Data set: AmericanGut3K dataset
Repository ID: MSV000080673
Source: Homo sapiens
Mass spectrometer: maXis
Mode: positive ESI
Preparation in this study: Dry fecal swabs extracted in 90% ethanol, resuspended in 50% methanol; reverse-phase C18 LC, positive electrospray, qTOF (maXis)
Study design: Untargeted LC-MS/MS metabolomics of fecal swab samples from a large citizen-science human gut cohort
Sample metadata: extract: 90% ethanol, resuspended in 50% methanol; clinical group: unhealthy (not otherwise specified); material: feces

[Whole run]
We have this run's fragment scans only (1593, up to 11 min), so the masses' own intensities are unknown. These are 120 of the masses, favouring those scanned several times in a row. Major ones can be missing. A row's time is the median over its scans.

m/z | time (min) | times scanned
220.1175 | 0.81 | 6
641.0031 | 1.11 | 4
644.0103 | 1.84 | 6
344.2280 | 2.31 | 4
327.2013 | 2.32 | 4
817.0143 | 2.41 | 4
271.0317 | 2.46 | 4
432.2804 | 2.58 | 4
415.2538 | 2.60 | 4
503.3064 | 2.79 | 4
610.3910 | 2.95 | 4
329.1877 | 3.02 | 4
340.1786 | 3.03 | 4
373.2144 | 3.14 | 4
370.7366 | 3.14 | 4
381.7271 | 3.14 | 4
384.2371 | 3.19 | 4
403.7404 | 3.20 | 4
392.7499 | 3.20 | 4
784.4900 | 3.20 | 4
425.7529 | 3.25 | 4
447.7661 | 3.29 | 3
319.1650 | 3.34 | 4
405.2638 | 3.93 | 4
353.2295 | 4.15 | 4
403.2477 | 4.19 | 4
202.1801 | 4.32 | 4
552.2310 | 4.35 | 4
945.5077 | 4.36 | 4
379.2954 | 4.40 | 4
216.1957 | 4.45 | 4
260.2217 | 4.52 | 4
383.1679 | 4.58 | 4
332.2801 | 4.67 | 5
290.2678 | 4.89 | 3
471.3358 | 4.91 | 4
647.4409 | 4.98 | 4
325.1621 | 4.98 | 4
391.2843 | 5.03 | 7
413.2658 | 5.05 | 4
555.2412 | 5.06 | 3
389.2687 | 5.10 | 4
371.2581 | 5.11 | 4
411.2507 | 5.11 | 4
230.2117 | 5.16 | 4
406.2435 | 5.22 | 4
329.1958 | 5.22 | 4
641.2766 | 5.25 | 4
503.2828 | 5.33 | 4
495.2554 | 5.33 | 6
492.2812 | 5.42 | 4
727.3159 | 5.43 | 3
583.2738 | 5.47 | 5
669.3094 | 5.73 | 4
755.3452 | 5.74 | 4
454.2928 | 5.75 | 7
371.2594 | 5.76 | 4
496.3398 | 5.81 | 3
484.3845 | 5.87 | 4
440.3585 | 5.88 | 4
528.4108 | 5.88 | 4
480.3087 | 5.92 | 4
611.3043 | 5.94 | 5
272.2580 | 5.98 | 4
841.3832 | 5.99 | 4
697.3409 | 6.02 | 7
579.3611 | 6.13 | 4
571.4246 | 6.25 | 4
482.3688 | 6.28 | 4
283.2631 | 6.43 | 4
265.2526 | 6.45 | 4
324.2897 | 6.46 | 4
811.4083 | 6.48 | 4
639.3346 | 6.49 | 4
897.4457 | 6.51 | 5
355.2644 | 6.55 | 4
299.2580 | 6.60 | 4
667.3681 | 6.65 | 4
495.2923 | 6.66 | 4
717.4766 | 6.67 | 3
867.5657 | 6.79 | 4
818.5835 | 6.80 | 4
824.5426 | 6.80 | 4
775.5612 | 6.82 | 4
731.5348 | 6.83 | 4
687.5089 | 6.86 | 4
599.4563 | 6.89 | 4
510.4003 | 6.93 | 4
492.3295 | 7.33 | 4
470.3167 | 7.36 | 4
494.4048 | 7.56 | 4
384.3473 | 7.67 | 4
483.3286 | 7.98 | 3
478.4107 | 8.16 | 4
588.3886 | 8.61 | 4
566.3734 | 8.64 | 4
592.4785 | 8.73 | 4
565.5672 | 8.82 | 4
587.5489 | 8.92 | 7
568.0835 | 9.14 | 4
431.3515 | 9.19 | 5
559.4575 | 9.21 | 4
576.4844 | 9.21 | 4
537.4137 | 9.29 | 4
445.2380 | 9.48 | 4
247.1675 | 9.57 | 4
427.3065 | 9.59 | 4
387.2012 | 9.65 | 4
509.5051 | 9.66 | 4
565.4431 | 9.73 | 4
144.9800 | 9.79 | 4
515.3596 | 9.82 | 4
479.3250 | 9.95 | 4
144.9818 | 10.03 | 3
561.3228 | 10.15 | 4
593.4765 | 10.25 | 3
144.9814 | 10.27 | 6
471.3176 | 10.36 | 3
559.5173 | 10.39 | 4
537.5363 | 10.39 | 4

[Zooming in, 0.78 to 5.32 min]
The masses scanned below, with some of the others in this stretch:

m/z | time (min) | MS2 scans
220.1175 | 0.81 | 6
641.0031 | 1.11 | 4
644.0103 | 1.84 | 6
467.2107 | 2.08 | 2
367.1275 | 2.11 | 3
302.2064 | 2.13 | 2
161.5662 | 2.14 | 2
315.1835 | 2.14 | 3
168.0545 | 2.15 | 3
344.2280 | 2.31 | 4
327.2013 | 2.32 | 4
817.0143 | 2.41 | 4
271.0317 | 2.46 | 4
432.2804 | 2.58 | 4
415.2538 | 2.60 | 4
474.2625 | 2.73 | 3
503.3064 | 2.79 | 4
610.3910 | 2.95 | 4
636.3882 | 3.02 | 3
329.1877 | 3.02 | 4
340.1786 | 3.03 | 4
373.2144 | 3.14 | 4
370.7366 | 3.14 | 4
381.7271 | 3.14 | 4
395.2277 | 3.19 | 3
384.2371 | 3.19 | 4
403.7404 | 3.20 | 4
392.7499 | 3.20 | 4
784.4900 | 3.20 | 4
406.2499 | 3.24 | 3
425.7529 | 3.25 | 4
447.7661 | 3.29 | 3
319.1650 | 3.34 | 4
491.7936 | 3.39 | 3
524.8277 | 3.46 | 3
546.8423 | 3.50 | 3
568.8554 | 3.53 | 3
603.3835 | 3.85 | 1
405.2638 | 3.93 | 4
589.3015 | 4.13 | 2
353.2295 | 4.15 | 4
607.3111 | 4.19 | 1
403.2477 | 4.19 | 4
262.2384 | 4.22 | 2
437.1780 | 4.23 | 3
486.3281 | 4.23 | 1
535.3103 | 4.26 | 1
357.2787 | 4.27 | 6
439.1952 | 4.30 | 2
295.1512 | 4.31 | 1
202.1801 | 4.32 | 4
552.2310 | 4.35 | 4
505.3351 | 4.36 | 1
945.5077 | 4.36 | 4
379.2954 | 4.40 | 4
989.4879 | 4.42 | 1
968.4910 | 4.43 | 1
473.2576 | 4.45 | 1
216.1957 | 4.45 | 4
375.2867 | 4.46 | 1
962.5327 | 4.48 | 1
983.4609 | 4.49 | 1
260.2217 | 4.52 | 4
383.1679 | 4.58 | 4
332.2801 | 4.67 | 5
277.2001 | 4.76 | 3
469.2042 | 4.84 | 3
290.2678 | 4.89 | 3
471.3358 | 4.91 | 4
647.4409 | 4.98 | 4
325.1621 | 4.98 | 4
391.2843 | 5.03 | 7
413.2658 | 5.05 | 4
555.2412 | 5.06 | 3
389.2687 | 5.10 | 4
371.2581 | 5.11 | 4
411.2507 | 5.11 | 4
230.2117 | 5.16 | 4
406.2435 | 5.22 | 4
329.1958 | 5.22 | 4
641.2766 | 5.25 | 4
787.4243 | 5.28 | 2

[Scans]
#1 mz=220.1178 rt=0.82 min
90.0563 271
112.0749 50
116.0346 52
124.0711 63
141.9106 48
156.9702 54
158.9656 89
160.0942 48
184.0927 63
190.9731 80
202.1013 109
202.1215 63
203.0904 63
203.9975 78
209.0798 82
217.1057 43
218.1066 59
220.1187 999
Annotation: C9H18NO5+; most likely C9H17NO5 as [M+H]+. No structure assigned.

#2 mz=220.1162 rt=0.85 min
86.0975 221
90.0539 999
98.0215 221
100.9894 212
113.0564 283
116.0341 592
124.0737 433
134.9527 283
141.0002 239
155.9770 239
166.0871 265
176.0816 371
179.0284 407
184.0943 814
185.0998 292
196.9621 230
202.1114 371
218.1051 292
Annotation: Losses from the precursor: 2 H2O to 184.0943. Small ions: 116.0341 C4H6NO3+, 90.0539 C3H8NO2+.

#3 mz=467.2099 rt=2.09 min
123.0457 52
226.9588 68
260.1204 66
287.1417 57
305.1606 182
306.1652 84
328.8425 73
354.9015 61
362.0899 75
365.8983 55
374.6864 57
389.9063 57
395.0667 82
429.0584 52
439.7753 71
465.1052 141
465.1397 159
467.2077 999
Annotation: Best ion formula, uncertain: C18H36NaO12+. This ion alone may not settle the call.

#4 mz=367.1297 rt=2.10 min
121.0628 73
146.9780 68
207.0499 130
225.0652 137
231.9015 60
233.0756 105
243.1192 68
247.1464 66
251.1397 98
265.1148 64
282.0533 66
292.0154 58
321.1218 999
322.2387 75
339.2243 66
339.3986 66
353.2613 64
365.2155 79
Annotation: Best ion formula, uncertain: C20H19N2O5+. This scan alone may not settle the call.
Peaks: 225.0652 = C13H9N2O2+ (C7H10O3 lost); 247.1464 = C19H19+ (CN2O5 lost); 321.1218 = C19H17N2O3+ (CH2O2 lost)

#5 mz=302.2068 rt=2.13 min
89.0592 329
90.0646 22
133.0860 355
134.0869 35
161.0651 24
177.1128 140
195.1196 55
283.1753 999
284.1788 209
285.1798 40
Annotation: Likely magnesium adduct ion: MgC16H31O2Na+.

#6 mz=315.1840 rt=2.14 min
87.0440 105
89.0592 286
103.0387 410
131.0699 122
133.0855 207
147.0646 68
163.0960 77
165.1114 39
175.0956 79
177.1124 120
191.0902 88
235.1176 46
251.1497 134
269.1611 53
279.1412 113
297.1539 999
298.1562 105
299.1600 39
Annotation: Likely magnesium adduct ion: MgC15H31O3S+.

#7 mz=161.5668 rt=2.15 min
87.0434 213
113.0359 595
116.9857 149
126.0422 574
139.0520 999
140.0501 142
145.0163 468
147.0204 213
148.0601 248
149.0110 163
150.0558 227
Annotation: Not annotated.

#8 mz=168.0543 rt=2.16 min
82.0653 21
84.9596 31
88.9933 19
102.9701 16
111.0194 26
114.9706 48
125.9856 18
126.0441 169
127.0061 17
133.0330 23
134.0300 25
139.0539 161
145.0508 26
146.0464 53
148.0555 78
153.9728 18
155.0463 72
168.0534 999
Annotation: Losses from the precursor: C2H2O to 126.0441.

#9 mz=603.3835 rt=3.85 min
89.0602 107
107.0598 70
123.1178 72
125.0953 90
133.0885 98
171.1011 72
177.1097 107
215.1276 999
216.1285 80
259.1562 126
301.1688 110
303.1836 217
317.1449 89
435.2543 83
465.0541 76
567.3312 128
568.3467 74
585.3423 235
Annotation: Small ions: 107.0598 C6H7N2+, 89.0602 C4H9O2+.

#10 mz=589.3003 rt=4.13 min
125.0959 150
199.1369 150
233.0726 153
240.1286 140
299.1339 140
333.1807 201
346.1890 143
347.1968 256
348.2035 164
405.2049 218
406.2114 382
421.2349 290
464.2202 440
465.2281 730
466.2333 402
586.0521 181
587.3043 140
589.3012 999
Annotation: Best ion formula, uncertain: C33H41N4O6+. Class: Tetrapyrroles and derivatives. This scan alone may not settle the call.
Peaks: 125.0959 = C8H13O+; 299.1339 = C12H19N4O5+; 333.1807 = C18H25N2O4+; 346.1890 = C22H24N3O+; 347.1968 = C19H27N2O4+; 348.2035 = C19H28N2O4+•; 405.2049 = C26H29O4+ (C7H12N4O2 lost); 406.2114 = C24H28N3O3+ (C9H13NO3 lost); 464.2202 = C31H30NO3+; 465.2281 = C28H33O6+ (C5H8N4 lost); 466.2333 = C26H32N3O5+ (C7H9NO lost); 589.3012 = C33H41N4O6+ precursor

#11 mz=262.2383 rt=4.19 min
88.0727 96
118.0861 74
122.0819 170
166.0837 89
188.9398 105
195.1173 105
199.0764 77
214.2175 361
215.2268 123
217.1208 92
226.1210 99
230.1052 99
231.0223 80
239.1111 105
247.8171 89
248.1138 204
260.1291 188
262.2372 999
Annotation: Best ion formula, uncertain: C14H32NO3+.

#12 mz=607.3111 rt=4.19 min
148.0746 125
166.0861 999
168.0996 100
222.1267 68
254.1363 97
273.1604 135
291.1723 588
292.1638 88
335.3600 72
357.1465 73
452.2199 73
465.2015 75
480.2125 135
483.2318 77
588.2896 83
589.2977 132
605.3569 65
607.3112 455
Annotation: Best ion formula, uncertain: C33H43N4O7+. Class: Tetrapyrroles and derivatives. This scan alone may not settle the call.
Peaks: 148.0746 = C9H10NO+; 166.0861 = C9H12NO2+; 168.0996 = C7H12N4O+•; 222.1267 = C16H16N+; 273.1604 = C16H21N2O2+; 292.1638 = C15H22N3O3+; 465.2015 = C26H29N2O6+ (C7H14N2O lost); 480.2125 = C26H30N3O6+ (C7H13NO lost); 589.2977 = C33H41N4O6+ (H2O lost); 607.3112 = C33H43N4O7+ precursor

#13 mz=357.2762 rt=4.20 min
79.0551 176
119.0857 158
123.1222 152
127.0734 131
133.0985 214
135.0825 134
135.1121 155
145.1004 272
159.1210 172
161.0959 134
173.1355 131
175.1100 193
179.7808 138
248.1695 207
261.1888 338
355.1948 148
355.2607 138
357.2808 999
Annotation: Small ions: 145.1004 C11H13+, 135.1121 C5H15N2O2+, 119.0857 C9H11+, 79.0551 C6H7+.

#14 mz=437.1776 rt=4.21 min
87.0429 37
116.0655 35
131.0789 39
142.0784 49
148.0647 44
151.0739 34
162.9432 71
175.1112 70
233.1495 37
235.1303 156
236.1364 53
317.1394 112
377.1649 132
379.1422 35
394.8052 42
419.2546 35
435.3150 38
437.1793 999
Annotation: Best ion formula, uncertain: C20H30NaO9+. This scan alone may not settle the call.

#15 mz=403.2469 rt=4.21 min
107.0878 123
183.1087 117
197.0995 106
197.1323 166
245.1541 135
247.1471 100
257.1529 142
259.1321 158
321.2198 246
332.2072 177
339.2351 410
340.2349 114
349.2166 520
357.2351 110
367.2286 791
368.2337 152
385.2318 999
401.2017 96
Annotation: C24H35O5+; most likely C24H34O5 as [M+H]+. No structure assigned.

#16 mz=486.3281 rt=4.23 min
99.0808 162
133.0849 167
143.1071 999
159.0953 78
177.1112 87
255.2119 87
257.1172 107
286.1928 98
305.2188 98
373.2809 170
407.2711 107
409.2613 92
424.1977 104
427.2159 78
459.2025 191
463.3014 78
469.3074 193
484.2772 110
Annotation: C22H48NO10+; most likely C22H44O10 as [M+NH4]+. No structure assigned. This scan alone may not settle the call.
Possible structures for C22H44O10 [M+NH4]+ (probability): CCCCCC(=O)OCCOCCOCCOCCOCCOCCOCCOCCO: 0.37; not listed: 0.63
Peaks: 99.0808 = C6H11O+; 133.0849 = C6H13O3+; 143.1071 = C8H15O2+; 177.1112 = C8H17O4+; 257.1172 = C16H17O3+

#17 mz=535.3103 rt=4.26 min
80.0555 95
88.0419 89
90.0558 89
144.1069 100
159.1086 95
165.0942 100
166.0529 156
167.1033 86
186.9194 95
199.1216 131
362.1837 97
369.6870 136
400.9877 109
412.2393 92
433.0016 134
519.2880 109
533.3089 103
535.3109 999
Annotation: Best ion formula, uncertain: C24H48NaO11+. This ion alone may not settle the call.

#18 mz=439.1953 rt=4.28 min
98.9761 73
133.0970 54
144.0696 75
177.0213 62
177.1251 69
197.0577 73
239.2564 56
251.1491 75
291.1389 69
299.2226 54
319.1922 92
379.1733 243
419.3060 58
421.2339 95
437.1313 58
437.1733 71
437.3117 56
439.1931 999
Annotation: Best ion formula, uncertain: C20H32NaO9+. This scan alone may not settle the call.

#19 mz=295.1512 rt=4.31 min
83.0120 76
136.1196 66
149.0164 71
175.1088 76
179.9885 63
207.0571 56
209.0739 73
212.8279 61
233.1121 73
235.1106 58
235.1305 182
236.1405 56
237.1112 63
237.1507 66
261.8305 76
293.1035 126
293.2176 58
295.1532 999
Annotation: Losses from the precursor: C2H4O2 to 235.1305. Small ions: 83.0120 C4H3O2+.

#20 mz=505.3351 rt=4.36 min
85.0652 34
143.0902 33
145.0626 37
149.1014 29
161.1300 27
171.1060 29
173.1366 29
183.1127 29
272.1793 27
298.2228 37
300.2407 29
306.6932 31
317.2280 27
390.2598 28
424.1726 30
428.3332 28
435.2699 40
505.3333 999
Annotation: Best ion formula, uncertain: C26H49O9+. This scan alone may not settle the call.

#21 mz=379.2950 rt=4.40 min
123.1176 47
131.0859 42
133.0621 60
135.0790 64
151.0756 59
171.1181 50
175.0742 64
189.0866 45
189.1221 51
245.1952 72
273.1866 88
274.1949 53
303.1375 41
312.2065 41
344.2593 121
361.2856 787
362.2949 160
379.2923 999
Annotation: Best ion formula, uncertain: C22H39N2O3+.
Peaks: 123.1176 = C9H15+; 131.0859 = C10H11+; 151.0756 = C9H11O2+; 175.0742 = C11H11O2+; 189.1221 = C8H17N2O3+ (C14H22 lost); 344.2593 = C22H34NO2+ (H2O + NH3 lost); 361.2856 = C22H37N2O2+ (H2O lost); 379.2923 = C22H39N2O3+ precursor

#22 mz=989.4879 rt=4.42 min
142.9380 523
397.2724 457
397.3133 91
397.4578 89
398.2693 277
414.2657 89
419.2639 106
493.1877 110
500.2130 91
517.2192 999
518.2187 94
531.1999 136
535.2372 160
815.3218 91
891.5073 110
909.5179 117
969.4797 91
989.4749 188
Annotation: Losses from the precursor: HPO3 to 909.5179, H3PO4 to 891.5073.

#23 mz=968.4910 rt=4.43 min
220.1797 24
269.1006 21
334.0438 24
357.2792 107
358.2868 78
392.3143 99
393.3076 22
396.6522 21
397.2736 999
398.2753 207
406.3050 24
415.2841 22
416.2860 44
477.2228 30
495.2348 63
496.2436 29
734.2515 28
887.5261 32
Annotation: The ion is C48H80NaO14S2+. What was isolated is the M+1 isotope of that ion.

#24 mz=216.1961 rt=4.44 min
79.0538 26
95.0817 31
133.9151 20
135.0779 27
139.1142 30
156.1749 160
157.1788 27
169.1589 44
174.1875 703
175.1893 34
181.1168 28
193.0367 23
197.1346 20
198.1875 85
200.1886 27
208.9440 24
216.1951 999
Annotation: The ion is C12H26NO2+. This scan alone may not settle the call.

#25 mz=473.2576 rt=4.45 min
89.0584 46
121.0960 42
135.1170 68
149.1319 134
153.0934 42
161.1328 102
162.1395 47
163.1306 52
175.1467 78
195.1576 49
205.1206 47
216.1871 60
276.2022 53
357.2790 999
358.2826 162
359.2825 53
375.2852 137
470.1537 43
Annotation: The ion is C24H41O7S+. This scan alone may not settle the call.

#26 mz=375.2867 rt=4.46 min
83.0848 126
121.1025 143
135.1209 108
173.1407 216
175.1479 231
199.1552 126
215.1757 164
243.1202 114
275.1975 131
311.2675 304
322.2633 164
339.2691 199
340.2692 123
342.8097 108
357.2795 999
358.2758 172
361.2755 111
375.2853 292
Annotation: Best ion formula, uncertain: C24H39O3+. This scan alone may not settle the call.

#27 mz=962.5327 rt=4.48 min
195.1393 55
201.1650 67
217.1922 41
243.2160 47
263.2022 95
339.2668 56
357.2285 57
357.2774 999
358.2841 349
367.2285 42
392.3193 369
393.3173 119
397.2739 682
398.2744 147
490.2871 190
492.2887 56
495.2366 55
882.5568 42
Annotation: Best ion formula, uncertain: C48H84NO14S2+. This ion alone may not settle the call.
Peaks: 263.2022 = C14H31O2S+; 339.2668 = C24H35O+; 357.2774 = C24H37O2+; 358.2841 = C24H38O2+•; 367.2285 = C21H35O3S+; 392.3193 = C21H46NO3S+; 393.3173 = C25H45OS+; 490.2871 = C20H44NO12+

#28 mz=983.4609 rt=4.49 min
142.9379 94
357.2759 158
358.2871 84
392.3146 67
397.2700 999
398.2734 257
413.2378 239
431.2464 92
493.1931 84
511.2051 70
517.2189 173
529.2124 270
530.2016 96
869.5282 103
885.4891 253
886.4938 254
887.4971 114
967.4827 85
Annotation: Best ion formula, uncertain: C48H80KO14S2+. This ion alone may not settle the call.
Peaks: 357.2759 = C24H37O2+; 397.2700 = C21H42KO4+; 885.4891 = C48H78KO10S+ (H2O4S lost); 886.4938 = C46H78O12S2+•

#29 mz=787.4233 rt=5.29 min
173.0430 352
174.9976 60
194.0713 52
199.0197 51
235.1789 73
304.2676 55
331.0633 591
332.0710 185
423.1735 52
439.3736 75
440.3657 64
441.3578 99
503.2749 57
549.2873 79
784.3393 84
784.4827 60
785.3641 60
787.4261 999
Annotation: [M+Na]+ of C41H64O13; a weak lead is CC1(C)CCC2(C(=O)O)CCC3(C)C(=CCC4C5(C)CCC(OC6OC(C(=O)O)C(O)C(O)C6OC6OCC(O)C(O)C6O)C(C)(C)C5CCC43C)C2C1 or something close to it.
Peaks: 173.0430 = C7H9O5+; 199.0197 = C6H8NaO6+; 439.3736 = C25H52NaO4+; 440.3657 = C30H48O2+•; 441.3578 = C26H49O5+; 503.2749 = C30H40NaO5+; 787.4261 = C41H64NaO13+ precursor

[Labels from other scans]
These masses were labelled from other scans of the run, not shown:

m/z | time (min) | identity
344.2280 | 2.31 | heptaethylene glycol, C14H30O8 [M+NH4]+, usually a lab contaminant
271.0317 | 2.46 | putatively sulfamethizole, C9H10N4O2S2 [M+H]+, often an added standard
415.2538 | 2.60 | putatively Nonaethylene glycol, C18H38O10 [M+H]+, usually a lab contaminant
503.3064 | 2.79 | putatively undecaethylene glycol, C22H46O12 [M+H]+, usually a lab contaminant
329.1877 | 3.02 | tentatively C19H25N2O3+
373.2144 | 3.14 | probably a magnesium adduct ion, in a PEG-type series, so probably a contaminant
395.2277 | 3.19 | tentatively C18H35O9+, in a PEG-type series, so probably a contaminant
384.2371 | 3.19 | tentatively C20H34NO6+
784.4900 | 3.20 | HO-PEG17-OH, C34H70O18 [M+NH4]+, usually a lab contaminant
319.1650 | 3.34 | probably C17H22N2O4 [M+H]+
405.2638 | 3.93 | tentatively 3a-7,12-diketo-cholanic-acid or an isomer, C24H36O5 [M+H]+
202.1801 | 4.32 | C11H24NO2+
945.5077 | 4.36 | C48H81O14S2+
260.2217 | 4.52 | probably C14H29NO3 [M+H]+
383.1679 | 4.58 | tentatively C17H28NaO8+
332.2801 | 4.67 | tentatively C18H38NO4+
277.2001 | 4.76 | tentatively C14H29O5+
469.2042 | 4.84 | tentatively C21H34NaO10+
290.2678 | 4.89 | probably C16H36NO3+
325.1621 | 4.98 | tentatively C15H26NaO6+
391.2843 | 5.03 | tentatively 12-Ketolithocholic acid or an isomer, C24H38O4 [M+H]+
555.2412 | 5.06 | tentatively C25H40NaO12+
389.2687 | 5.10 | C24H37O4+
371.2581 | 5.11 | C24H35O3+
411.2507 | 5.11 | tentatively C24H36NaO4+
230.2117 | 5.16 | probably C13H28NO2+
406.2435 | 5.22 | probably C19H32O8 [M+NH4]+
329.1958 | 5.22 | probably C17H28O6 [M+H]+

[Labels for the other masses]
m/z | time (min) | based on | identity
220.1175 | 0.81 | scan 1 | probably C9H17NO5 [M+H]+
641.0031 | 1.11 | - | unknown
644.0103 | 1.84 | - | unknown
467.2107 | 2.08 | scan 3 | tentatively C18H36NaO12+
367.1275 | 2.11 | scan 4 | tentatively C20H19N2O5+
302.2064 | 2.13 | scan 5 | probably a magnesium adduct ion
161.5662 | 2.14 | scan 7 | unknown
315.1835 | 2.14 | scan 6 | probably a magnesium adduct ion
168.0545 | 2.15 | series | probably a PEG-type polymer or detergent, in a series with steps of C2H4O
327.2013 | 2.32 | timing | probably [M+H]+ of the molecule that gives 344.2280 (heptaethylene glycol), usually a lab contaminant
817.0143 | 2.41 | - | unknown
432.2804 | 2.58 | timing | probably [M+NH4]+ of the molecule that gives 415.2538 (putatively Nonaethylene glycol), usually a lab contaminant
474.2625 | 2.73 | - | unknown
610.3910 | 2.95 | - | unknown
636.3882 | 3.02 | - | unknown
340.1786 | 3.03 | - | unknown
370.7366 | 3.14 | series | probably a PEG-type polymer or detergent, in a series with steps of C2H4O
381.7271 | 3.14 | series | probably a PEG-type polymer or detergent, in a series with steps of C2H4O
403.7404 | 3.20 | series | probably a PEG-type polymer or detergent, in a series with steps of C2H4O
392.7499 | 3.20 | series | probably a PEG-type polymer or detergent, in a series with steps of C2H4O
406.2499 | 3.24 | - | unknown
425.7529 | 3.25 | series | probably a PEG-type polymer or detergent, in a series with steps of C2H4O
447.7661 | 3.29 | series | probably a PEG-type polymer or detergent, in a series with steps of C2H4O
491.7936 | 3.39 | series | probably a PEG-type polymer or detergent, in a series with steps of C2H4O
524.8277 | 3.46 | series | probably a PEG-type polymer or detergent, in a series with steps of C2H4O
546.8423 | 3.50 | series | probably a PEG-type polymer or detergent, in a series with steps of C2H4O
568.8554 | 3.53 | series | probably a PEG-type polymer or detergent, in a series with steps of C2H4O
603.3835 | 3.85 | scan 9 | unknown
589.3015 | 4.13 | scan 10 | tentatively C33H41N4O6+
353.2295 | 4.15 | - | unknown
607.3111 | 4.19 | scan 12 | tentatively C33H43N4O7+
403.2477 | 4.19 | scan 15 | probably C24H34O5 [M+H]+
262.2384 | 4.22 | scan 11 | tentatively C14H32NO3+
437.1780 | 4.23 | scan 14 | tentatively C20H30NaO9+
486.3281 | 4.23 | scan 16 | probably C22H44O10 [M+NH4]+
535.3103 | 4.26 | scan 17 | tentatively C24H48NaO11+
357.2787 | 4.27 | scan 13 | unknown
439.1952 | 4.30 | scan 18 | tentatively C20H32NaO9+
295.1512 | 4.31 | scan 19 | unknown
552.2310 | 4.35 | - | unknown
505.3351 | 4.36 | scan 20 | tentatively C26H49O9+
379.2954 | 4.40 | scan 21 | tentatively C22H39N2O3+
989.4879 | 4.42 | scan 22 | unknown
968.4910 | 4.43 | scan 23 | perhaps an isotope peak of C48H80NaO14S2+
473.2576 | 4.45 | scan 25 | probably C24H41O7S+
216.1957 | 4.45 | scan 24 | probably C12H26NO2+
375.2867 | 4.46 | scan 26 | tentatively C24H39O3+
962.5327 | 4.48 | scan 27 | tentatively C48H84NO14S2+
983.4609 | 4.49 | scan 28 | tentatively C48H80KO14S2+
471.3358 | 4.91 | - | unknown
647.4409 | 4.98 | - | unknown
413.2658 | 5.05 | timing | probably [M+Na]+ of the molecule that gives 391.2843 (tentatively 12-Ketolithocholic acid or an isomer)
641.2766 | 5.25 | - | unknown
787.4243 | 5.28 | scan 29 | tentatively CC1(C)CCC2(C(=O)O)CCC3(C)C(=CCC4C5(C)CCC(OC6OC(C(=O)O)C(O)C(O)C6OC6OCC(O)C(O)C6O)C(C)(C)C5CCC43C)C2C1 or an isomer, C41H64O13 [M+Na]+

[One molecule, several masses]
- At 2.31 min, 2 masses probably come from one molecule, heptaethylene glycol (C14H30O8), usually a lab contaminant: 344.2280 [M+NH4]+ and 327.2013 [M+H]+.
- At 2.60 min, 2 masses probably come from one molecule, putatively Nonaethylene glycol (C18H38O10), usually a lab contaminant: 415.2538 [M+H]+ and 432.2804 [M+NH4]+.
- At 5.03 min, 2 masses probably come from one molecule, tentatively 12-Ketolithocholic acid or an isomer (C24H38O4): 391.2843 [M+H]+ and 413.2658 [M+Na]+.